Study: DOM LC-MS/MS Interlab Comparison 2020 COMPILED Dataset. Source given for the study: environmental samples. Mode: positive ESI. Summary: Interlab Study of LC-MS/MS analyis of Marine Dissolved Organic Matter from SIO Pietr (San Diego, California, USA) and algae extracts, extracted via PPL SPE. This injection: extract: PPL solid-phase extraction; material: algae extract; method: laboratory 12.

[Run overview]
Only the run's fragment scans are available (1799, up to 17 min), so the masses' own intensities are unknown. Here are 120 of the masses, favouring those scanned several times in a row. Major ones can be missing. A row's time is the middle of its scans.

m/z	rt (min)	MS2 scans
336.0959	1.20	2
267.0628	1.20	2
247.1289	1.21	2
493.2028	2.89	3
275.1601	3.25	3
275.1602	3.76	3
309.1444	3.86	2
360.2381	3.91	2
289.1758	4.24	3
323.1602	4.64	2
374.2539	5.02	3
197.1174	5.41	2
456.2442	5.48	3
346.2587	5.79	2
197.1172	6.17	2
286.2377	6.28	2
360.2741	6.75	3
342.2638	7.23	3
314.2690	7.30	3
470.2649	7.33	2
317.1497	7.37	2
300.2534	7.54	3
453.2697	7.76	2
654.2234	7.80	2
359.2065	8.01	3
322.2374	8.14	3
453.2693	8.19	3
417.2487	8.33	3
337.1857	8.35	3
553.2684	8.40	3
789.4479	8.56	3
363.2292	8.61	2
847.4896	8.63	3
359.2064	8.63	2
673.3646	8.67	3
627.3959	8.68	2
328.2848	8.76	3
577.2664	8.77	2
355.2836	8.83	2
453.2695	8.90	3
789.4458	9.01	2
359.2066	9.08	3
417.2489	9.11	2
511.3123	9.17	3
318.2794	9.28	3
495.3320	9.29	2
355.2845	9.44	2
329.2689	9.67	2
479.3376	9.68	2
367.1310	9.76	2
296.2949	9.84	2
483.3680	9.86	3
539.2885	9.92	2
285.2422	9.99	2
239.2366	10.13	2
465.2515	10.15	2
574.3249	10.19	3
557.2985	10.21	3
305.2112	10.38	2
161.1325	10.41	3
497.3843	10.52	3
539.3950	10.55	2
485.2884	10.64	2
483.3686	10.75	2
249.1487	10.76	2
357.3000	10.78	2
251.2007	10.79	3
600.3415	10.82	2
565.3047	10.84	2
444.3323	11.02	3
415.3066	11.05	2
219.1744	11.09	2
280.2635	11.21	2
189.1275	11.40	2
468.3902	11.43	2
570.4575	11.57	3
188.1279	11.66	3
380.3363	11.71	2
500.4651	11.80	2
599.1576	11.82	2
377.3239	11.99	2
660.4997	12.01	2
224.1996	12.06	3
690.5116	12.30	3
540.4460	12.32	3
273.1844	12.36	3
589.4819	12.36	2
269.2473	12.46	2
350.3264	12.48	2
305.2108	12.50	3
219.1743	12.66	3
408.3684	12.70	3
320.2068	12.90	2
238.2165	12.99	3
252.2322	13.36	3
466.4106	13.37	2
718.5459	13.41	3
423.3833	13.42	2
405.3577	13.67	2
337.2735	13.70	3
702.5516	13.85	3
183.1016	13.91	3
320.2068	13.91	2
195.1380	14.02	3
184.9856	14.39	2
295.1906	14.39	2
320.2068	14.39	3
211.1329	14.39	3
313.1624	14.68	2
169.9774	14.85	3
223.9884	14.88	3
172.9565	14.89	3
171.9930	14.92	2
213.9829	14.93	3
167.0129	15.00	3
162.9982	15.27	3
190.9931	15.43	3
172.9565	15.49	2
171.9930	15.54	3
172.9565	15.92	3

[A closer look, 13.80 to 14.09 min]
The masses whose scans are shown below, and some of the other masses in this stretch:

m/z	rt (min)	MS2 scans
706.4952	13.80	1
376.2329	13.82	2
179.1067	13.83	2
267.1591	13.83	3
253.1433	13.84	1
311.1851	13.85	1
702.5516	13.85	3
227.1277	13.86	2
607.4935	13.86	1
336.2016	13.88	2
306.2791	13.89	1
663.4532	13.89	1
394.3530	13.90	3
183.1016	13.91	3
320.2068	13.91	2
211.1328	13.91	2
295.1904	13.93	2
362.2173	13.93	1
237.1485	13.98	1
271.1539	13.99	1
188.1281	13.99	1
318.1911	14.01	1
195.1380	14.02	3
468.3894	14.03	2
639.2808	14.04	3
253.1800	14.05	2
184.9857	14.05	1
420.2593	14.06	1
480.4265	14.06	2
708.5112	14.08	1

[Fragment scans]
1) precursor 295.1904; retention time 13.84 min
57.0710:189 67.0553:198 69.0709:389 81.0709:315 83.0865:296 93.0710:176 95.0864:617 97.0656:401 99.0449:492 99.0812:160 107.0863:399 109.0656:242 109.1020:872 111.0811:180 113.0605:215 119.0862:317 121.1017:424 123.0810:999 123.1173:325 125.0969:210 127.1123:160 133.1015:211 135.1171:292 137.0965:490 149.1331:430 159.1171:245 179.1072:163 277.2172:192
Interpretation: Ion C17H27O4+, likely [M+H]+ of C17H26O4; structure open.
Peak assignments:
  m/z 179.1072 C11H15O2+
  m/z 159.1171 C12H15+
  m/z 149.1331 C11H17+
  m/z 127.1123 C8H15O+
  m/z 119.0862 C9H11+
  m/z 113.0605 C6H9O2+
  m/z 111.0811 C7H11O+
  m/z 109.1020 C8H13+
  m/z 109.0656 C7H9O+
  m/z 107.0863 C8H11+
  m/z 99.0812 C6H11O+
  m/z 99.0449 C5H7O2+
  m/z 97.0656 C6H9O+
  m/z 95.0864 C7H11+
  m/z 93.0710 C7H9+
  m/z 83.0865 C6H11+
  m/z 81.0709 C6H9+
  m/z 69.0709 C5H9+
  m/z 67.0553 C5H7+
  m/z 57.0710 C4H9+

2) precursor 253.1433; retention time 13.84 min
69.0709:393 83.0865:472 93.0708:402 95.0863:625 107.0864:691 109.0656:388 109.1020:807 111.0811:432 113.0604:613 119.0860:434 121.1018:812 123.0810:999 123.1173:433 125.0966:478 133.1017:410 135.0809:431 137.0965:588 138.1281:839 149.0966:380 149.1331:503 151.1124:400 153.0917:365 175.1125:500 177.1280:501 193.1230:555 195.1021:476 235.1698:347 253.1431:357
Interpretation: Ion formula C14H21O4+; adduct and structure open.
Peak assignments:
  m/z 253.1431 C14H21O4+ precursor
  m/z 195.1021 C11H15O3+
  m/z 193.1230 C12H17O2+
  m/z 177.1280 C12H17O+
  m/z 175.1125 C12H15O+
  m/z 153.0917 C9H13O2+
  m/z 151.1124 C10H15O+
  m/z 149.1331 C11H17+
  m/z 149.0966 C10H13O+
  m/z 135.0809 C9H11O+
  m/z 119.0860 C9H11+
  m/z 113.0604 C6H9O2+
  m/z 111.0811 C7H11O+
  m/z 109.1020 C8H13+
  m/z 109.0656 C7H9O+
  m/z 107.0864 C8H11+
  m/z 95.0863 C7H11+
  m/z 93.0708 C7H9+
  m/z 83.0865 C6H11+
  m/z 69.0709 C5H9+

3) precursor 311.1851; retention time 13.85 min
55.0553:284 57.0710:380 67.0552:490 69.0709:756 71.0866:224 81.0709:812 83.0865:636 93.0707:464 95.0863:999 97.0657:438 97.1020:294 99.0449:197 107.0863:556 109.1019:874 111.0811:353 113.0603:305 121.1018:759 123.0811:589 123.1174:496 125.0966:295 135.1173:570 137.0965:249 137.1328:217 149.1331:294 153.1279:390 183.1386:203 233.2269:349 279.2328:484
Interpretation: Ion formula probably C17H27O5+. This ion alone may not settle the call.
Peak assignments:
  m/z 183.1386 C11H19O2+
  m/z 153.1279 C10H17O+
  m/z 149.1331 C11H17+
  m/z 137.1328 C10H17+
  m/z 113.0603 C6H9O2+
  m/z 111.0811 C7H11O+
  m/z 109.1019 C8H13+
  m/z 107.0863 C8H11+
  m/z 99.0449 C5H7O2+
  m/z 97.1020 C7H13+
  m/z 97.0657 C6H9O+
  m/z 95.0863 C7H11+
  m/z 93.0707 C7H9+
  m/z 83.0865 C6H11+
  m/z 81.0709 C6H9+
  m/z 71.0866 C5H11+
  m/z 69.0709 C5H9+
  m/z 67.0552 C5H7+
  m/z 57.0710 C4H9+
  m/z 55.0553 C4H7+

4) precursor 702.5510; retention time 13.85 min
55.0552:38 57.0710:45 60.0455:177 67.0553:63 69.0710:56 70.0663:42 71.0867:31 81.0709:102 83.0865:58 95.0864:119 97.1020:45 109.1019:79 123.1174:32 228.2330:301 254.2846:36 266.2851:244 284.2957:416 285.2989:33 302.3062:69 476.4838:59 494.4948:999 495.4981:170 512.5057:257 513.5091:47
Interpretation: Ion C39H76NO9+, likely [M+H]+ of C39H75NO9; structure open.
Peak assignments:
  m/z 512.5057 C32H66NO3+
  m/z 494.4948 C32H64NO2+
  m/z 284.2957 C18H38NO+
  m/z 266.2851 C18H36N+
  m/z 228.2330 C14H30NO+
  m/z 109.1019 C8H13+
  m/z 97.1020 C7H13+
  m/z 95.0864 C7H11+
  m/z 83.0865 C6H11+
  m/z 81.0709 C6H9+
  m/z 70.0663 C4H8N+
  m/z 69.0710 C5H9+
  m/z 67.0553 C5H7+
  m/z 60.0455 C2H6NO+
  m/z 57.0710 C4H9+

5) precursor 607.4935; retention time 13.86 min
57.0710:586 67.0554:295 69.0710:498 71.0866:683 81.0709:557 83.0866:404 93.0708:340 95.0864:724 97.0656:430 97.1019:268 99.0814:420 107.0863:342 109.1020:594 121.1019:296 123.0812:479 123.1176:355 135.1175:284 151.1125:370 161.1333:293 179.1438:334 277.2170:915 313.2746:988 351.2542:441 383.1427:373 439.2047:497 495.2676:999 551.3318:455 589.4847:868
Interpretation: Ion formula C37H67O6+; adduct and structure open.
Peak assignments:
  m/z 589.4847 C37H65O5+
  m/z 351.2542 C21H35O4+
  m/z 179.1438 C12H19O+
  m/z 161.1333 C12H17+
  m/z 151.1125 C10H15O+
  m/z 109.1020 C8H13+
  m/z 107.0863 C8H11+
  m/z 99.0814 C6H11O+
  m/z 97.1019 C7H13+
  m/z 97.0656 C6H9O+
  m/z 95.0864 C7H11+
  m/z 93.0708 C7H9+
  m/z 83.0866 C6H11+
  m/z 81.0709 C6H9+
  m/z 71.0866 C5H11+
  m/z 69.0710 C5H9+
  m/z 67.0554 C5H7+
  m/z 57.0710 C4H9+

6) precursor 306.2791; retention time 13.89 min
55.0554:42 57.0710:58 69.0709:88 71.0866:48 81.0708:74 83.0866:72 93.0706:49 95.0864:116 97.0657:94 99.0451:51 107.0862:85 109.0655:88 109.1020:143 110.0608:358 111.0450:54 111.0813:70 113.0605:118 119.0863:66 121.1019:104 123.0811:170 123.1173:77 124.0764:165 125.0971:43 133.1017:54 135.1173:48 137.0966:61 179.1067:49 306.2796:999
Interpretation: Likely 4-(tetradecylamino)phenol, CCCCCCCCCCCCCCNc1ccc(O)cc1 or a close isomer (C20H35NO, [M+H]+).
Possible structures for C20H35NO [M+H]+ (probability):
  4-(tetradecylamino)phenol, CCCCCCCCCCCCCCNc1ccc(O)cc1: 18%
  4-(12-methyltridecylamino)phenol, CC(C)CCCCCCCCCCCNc1ccc(O)cc1: 5%
  CCCCCCCCCCCCCNc1ccc(OC)cc1: 3%
  other: 74%
Peak assignments:
  m/z 306.2796 C20H36NO+ precursor
  m/z 124.0764 C7H10NO+
  m/z 119.0863 C9H11+
  m/z 111.0813 C7H11O+
  m/z 110.0608 C6H8NO+
  m/z 109.1020 C8H13+
  m/z 109.0655 C7H9O+
  m/z 107.0862 C8H11+
  m/z 97.0657 C6H9O+
  m/z 95.0864 C7H11+
  m/z 93.0706 C7H9+
  m/z 83.0866 C6H11+
  m/z 81.0708 C6H9+
  m/z 71.0866 C5H11+
  m/z 69.0709 C5H9+
  m/z 57.0710 C4H9+
  m/z 55.0554 C4H7+

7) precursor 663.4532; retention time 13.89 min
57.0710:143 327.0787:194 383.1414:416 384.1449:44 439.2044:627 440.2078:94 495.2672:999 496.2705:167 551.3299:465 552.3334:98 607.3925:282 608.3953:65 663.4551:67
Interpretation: Ion formula C42H64O4P+; adduct and structure open.

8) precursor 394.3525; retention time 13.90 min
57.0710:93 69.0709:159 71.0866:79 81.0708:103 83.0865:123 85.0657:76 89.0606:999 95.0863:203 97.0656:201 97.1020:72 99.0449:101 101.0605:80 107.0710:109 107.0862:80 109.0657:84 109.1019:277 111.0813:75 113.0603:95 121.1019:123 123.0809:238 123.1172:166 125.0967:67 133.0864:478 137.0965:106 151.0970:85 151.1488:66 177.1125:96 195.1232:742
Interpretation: Ion C21H48NO5+, likely [M+NH4]+ of C21H44O5; structure open. A better scan would help confirm this.
Possible structures for C21H44O5 [M+NH4]+ (probability):
  2-[2-[2-(2-tridecoxyethoxy)ethoxy]ethoxy]ethanol, CCCCCCCCCCCCCOCCOCCOCCOCCO: 12%
  2-[2-[2-(2-tridecan-7-yloxyethoxy)ethoxy]ethoxy]ethanol, CCCCCCC(CCCCCC)OCCOCCOCCOCCO: 6%
  CCCCCCCCCCCC(C)OCCOCCOCCOCCO (in silico): 4%
  other: 78%
Peak assignments:
  m/z 195.1232 C8H19O5+
  m/z 151.1488 C11H19+
  m/z 151.0970 C6H15O4+
  m/z 113.0603 C6H9O2+
  m/z 111.0813 C7H11O+
  m/z 109.1019 C8H13+
  m/z 109.0657 C7H9O+
  m/z 107.0862 C8H11+
  m/z 107.0710 C4H11O3+
  m/z 101.0605 C5H9O2+
  m/z 99.0449 C5H7O2+
  m/z 97.1020 C7H13+
  m/z 97.0656 C6H9O+
  m/z 95.0863 C7H11+
  m/z 85.0657 C5H9O+
  m/z 83.0865 C6H11+
  m/z 81.0708 C6H9+
  m/z 71.0866 C5H11+
  m/z 69.0709 C5H9+
  m/z 57.0710 C4H9+

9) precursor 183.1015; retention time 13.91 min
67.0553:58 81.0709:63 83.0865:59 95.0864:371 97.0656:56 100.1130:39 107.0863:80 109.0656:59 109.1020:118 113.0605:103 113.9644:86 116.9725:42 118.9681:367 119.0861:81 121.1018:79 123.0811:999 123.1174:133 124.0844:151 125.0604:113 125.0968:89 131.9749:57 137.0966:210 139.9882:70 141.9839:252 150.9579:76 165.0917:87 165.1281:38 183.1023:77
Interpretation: Ion C10H15O3+, likely [M+H]+ of C10H14O3; structure open.
Peak assignments:
  m/z 183.1023 C10H15O3+ precursor
  m/z 165.0917 C10H13O2+
  m/z 125.0604 C7H9O2+
  m/z 119.0861 C9H11+
  m/z 113.0605 C6H9O2+
  m/z 109.1020 C8H13+
  m/z 109.0656 C7H9O+
  m/z 107.0863 C8H11+
  m/z 97.0656 C6H9O+
  m/z 95.0864 C7H11+
  m/z 83.0865 C6H11+
  m/z 81.0709 C6H9+
  m/z 67.0553 C5H7+

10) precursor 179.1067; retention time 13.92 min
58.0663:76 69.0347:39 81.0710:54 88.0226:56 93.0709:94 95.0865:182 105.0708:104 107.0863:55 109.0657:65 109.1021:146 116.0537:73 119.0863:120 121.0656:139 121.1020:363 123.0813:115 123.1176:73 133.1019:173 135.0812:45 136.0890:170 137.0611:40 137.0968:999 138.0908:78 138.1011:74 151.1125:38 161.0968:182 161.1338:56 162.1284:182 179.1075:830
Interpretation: Ion formula C11H15O2+; adduct and structure open. Likely class: Organooxygen compounds.
Peak assignments:
  m/z 179.1075 C11H15O2+ precursor
  m/z 161.0968 C11H13O+
  m/z 137.0611 C8H9O2+
  m/z 136.0890 C9H12O+•
  m/z 135.0812 C9H11O+
  m/z 121.0656 C8H9O+
  m/z 119.0863 C9H11+
  m/z 109.1021 C8H13+
  m/z 109.0657 C7H9O+
  m/z 107.0863 C8H11+
  m/z 105.0708 C8H9+
  m/z 95.0865 C7H11+
  m/z 93.0709 C7H9+
  m/z 81.0710 C6H9+

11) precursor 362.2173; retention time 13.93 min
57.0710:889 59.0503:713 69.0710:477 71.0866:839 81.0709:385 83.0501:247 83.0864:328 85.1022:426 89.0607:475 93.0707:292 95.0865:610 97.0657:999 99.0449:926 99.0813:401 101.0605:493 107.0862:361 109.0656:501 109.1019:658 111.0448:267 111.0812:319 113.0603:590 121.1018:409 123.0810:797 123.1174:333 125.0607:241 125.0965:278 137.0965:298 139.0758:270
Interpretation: Ion C17H32NO7+, likely [M+NH4]+ of C17H28O7; structure open. A better scan would help confirm this.
Peak assignments:
  m/z 139.0758 C8H11O2+
  m/z 125.0607 C7H9O2+
  m/z 113.0603 C6H9O2+
  m/z 111.0812 C7H11O+
  m/z 111.0448 C6H7O2+
  m/z 109.1019 C8H13+
  m/z 109.0656 C7H9O+
  m/z 107.0862 C8H11+
  m/z 101.0605 C5H9O2+
  m/z 99.0813 C6H11O+
  m/z 99.0449 C5H7O2+
  m/z 97.0657 C6H9O+
  m/z 95.0865 C7H11+
  m/z 93.0707 C7H9+
  m/z 89.0607 C4H9O2+
  m/z 85.1022 C6H13+
  m/z 83.0864 C6H11+
  m/z 83.0501 C5H7O+
  m/z 81.0709 C6H9+
  m/z 71.0866 C5H11+
  m/z 69.0710 C5H9+
  m/z 59.0503 C3H7O+
  m/z 57.0710 C4H9+

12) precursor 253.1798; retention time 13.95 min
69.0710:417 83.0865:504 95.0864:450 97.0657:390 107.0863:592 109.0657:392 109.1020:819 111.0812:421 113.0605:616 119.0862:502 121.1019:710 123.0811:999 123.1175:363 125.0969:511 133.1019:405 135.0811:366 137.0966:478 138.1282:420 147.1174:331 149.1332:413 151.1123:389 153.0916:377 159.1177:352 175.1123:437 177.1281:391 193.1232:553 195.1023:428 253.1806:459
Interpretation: Ion formula C15H25O3+; adduct and structure open.
Peak assignments:
  m/z 253.1806 C15H25O3+ precursor
  m/z 195.1023 C11H15O3+
  m/z 193.1232 C12H17O2+
  m/z 177.1281 C12H17O+
  m/z 175.1123 C12H15O+
  m/z 159.1177 C12H15+
  m/z 153.0916 C9H13O2+
  m/z 151.1123 C10H15O+
  m/z 149.1332 C11H17+
  m/z 147.1174 C11H15+
  m/z 135.0811 C9H11O+
  m/z 119.0862 C9H11+
  m/z 113.0605 C6H9O2+
  m/z 111.0812 C7H11O+
  m/z 109.1020 C8H13+
  m/z 109.0657 C7H9O+
  m/z 107.0863 C8H11+
  m/z 97.0657 C6H9O+
  m/z 95.0864 C7H11+
  m/z 83.0865 C6H11+
  m/z 69.0710 C5H9+

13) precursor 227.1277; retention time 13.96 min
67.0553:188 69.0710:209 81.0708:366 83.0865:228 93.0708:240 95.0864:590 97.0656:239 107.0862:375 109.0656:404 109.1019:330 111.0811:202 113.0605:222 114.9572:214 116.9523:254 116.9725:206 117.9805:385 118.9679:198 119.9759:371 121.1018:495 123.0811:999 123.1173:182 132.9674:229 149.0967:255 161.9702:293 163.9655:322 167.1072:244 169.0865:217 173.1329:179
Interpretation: Ion C12H19O4+, likely [M+H]+ of C12H18O4; structure open.
Peak assignments:
  m/z 169.0865 C9H13O3+
  m/z 167.1072 C10H15O2+
  m/z 149.0967 C10H13O+
  m/z 113.0605 C6H9O2+
  m/z 111.0811 C7H11O+
  m/z 109.1019 C8H13+
  m/z 109.0656 C7H9O+
  m/z 107.0862 C8H11+
  m/z 97.0656 C6H9O+
  m/z 95.0864 C7H11+
  m/z 93.0708 C7H9+
  m/z 83.0865 C6H11+
  m/z 81.0708 C6H9+
  m/z 69.0710 C5H9+
  m/z 67.0553 C5H7+

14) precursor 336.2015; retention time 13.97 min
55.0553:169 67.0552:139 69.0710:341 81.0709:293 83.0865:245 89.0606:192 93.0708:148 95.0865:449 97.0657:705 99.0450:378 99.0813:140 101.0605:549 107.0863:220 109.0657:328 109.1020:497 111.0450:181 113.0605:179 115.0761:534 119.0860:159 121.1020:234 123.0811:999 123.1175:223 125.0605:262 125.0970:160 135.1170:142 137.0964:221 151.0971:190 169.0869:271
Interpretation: Ion C15H30NO7+, likely [M+NH4]+ of C15H26O7; structure open.
Peak assignments:
  m/z 169.0869 C9H13O3+
  m/z 151.0971 C6H15O4+
  m/z 125.0605 C7H9O2+
  m/z 119.0860 C9H11+
  m/z 115.0761 C6H11O2+
  m/z 113.0605 C6H9O2+
  m/z 111.0450 C6H7O2+
  m/z 109.1020 C8H13+
  m/z 109.0657 C7H9O+
  m/z 107.0863 C8H11+
  m/z 101.0605 C5H9O2+
  m/z 99.0813 C6H11O+
  m/z 99.0450 C5H7O2+
  m/z 97.0657 C6H9O+
  m/z 95.0865 C7H11+
  m/z 93.0708 C7H9+
  m/z 89.0606 C4H9O2+
  m/z 83.0865 C6H11+
  m/z 81.0709 C6H9+
  m/z 69.0710 C5H9+
  m/z 67.0552 C5H7+
  m/z 55.0553 C4H7+

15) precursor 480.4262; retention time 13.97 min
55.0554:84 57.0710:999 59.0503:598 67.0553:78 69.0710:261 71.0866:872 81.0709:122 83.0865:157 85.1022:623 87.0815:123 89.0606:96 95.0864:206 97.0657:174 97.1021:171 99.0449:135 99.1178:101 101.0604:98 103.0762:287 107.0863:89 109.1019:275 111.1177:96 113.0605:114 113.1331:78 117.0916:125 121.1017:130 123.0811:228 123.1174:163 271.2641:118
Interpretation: Ion formula probably C26H58NO6+.
Peak assignments:
  m/z 117.0916 C6H13O2+
  m/z 113.1331 C8H17+
  m/z 113.0605 C6H9O2+
  m/z 111.1177 C8H15+
  m/z 109.1019 C8H13+
  m/z 107.0863 C8H11+
  m/z 103.0762 C5H11O2+
  m/z 101.0604 C5H9O2+
  m/z 99.1178 C7H15+
  m/z 99.0449 C5H7O2+
  m/z 97.1021 C7H13+
  m/z 97.0657 C6H9O+
  m/z 95.0864 C7H11+
  m/z 87.0815 C5H11O+
  m/z 85.1022 C6H13+
  m/z 83.0865 C6H11+
  m/z 81.0709 C6H9+
  m/z 71.0866 C5H11+
  m/z 69.0710 C5H9+
  m/z 67.0553 C5H7+
  m/z 59.0503 C3H7O+
  m/z 57.0710 C4H9+
  m/z 55.0554 C4H7+

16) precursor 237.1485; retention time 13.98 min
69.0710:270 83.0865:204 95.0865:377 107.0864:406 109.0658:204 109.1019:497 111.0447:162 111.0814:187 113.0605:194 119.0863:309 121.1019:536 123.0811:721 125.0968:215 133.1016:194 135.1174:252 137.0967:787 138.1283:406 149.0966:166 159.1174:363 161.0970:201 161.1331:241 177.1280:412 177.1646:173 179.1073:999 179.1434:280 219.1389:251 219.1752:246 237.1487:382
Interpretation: Ion formula C14H21O3+; adduct and structure open.
Possible structures for C14H20O3 [M+H]+ (probability):
  CC(=O)C=C(C)C12OOC(C=C1C)CC2(C)C: 19%
  CC(=O)C=C(C)C12OC1(C)C1OC1CC2(C)C: 5%
  other: 76%
Peak assignments:
  m/z 237.1487 C14H21O3+ precursor
  m/z 219.1389 C14H19O2+
  m/z 179.1434 C12H19O+
  m/z 179.1073 C11H15O2+
  m/z 177.1280 C12H17O+
  m/z 161.1331 C12H17+
  m/z 161.0970 C11H13O+
  m/z 159.1174 C12H15+
  m/z 149.0966 C10H13O+
  m/z 119.0863 C9H11+
  m/z 113.0605 C6H9O2+
  m/z 111.0814 C7H11O+
  m/z 111.0447 C6H7O2+
  m/z 109.1019 C8H13+
  m/z 109.0658 C7H9O+
  m/z 107.0864 C8H11+
  m/z 95.0865 C7H11+
  m/z 83.0865 C6H11+
  m/z 69.0710 C5H9+

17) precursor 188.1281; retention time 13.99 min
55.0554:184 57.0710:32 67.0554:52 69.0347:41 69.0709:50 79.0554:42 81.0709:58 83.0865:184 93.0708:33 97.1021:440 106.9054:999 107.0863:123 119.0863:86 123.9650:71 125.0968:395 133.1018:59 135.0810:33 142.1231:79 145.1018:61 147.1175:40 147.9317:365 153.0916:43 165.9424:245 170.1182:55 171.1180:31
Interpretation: Ion C9H18NO3+, likely [M+NH4]+ of C9H14O3; structure open. Much of the strong signal is not assigned to this ion.

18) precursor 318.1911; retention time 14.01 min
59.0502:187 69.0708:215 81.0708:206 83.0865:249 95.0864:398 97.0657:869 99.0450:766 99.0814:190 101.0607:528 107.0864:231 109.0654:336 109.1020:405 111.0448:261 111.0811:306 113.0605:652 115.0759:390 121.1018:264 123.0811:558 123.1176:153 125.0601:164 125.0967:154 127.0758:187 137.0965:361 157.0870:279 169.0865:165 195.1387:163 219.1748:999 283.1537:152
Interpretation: Ion C15H28NO6+, likely [M+NH4]+ of C15H24O6; structure open.
Peak assignments:
  m/z 195.1387 C12H19O2+
  m/z 169.0865 C9H13O3+
  m/z 157.0870 C8H13O3+
  m/z 127.0758 C7H11O2+
  m/z 125.0601 C7H9O2+
  m/z 115.0759 C6H11O2+
  m/z 113.0605 C6H9O2+
  m/z 111.0811 C7H11O+
  m/z 111.0448 C6H7O2+
  m/z 109.1020 C8H13+
  m/z 109.0654 C7H9O+
  m/z 107.0864 C8H11+
  m/z 101.0607 C5H9O2+
  m/z 99.0814 C6H11O+
  m/z 99.0450 C5H7O2+
  m/z 97.0657 C6H9O+
  m/z 95.0864 C7H11+
  m/z 83.0865 C6H11+
  m/z 81.0708 C6H9+
  m/z 69.0708 C5H9+
  m/z 59.0502 C3H7O+

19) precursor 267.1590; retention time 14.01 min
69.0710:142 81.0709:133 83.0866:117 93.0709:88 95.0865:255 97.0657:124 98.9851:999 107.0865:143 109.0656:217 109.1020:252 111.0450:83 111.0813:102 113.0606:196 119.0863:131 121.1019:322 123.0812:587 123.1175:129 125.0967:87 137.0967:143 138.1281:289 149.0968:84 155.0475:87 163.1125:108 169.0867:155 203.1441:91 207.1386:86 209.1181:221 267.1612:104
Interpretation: Ion formula C15H23O4+; adduct and structure open.
Peak assignments:
  m/z 267.1612 C15H23O4+ precursor
  m/z 209.1181 C12H17O3+
  m/z 207.1386 C13H19O2+
  m/z 203.1441 C14H19O+
  m/z 169.0867 C9H13O3+
  m/z 163.1125 C11H15O+
  m/z 149.0968 C10H13O+
  m/z 119.0863 C9H11+
  m/z 113.0606 C6H9O2+
  m/z 111.0813 C7H11O+
  m/z 111.0450 C6H7O2+
  m/z 109.1020 C8H13+
  m/z 109.0656 C7H9O+
  m/z 107.0865 C8H11+
  m/z 97.0657 C6H9O+
  m/z 95.0865 C7H11+
  m/z 93.0709 C7H9+
  m/z 83.0866 C6H11+
  m/z 81.0709 C6H9+
  m/z 69.0710 C5H9+

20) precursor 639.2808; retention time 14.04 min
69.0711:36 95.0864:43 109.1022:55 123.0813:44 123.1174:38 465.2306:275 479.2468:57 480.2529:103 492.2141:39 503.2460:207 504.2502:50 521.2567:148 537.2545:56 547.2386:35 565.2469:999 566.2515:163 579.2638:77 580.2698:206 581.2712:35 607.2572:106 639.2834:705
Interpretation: Neutral losses: CH4O to 607.2572. Low-mass fragments fit 109.1022 C8H13+.

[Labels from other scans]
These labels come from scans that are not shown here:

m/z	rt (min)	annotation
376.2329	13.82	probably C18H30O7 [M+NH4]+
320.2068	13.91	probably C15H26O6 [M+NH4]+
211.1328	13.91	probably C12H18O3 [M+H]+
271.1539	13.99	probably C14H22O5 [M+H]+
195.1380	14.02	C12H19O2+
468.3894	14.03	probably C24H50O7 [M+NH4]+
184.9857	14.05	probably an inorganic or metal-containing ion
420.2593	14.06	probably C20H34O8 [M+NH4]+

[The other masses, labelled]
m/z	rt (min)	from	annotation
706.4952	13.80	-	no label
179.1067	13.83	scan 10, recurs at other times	C11H15O2+ (perhaps background, or a peak's tail)
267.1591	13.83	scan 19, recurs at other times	C15H23O4+ (perhaps background, or a peak's tail)
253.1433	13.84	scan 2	C14H21O4+
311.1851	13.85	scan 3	tentatively C17H27O5+
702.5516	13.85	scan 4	probably C39H75NO9 [M+H]+
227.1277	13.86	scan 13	probably C12H18O4 [M+H]+
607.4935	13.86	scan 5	C37H67O6+
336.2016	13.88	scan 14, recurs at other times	probably C15H26O7 [M+NH4]+ (perhaps background, or a peak's tail)
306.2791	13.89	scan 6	likely 4-(tetradecylamino)phenol or an isomer, C20H35NO [M+H]+
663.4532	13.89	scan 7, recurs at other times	probably C42H64O4P+ (perhaps background, or a peak's tail)
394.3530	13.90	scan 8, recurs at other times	probably C21H44O5 [M+NH4]+ (perhaps background, or a peak's tail)
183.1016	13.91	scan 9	probably C10H14O3 [M+H]+
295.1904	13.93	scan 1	probably C17H26O4 [M+H]+
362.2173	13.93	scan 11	probably C17H28O7 [M+NH4]+
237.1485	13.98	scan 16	C14H21O3+
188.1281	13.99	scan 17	probably C9H14O3 [M+NH4]+ (the spectrum may be mixed)
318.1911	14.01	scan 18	probably C15H24O6 [M+NH4]+
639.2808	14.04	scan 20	no label
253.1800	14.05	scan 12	C15H25O3+
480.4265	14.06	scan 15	tentatively C26H58NO6+
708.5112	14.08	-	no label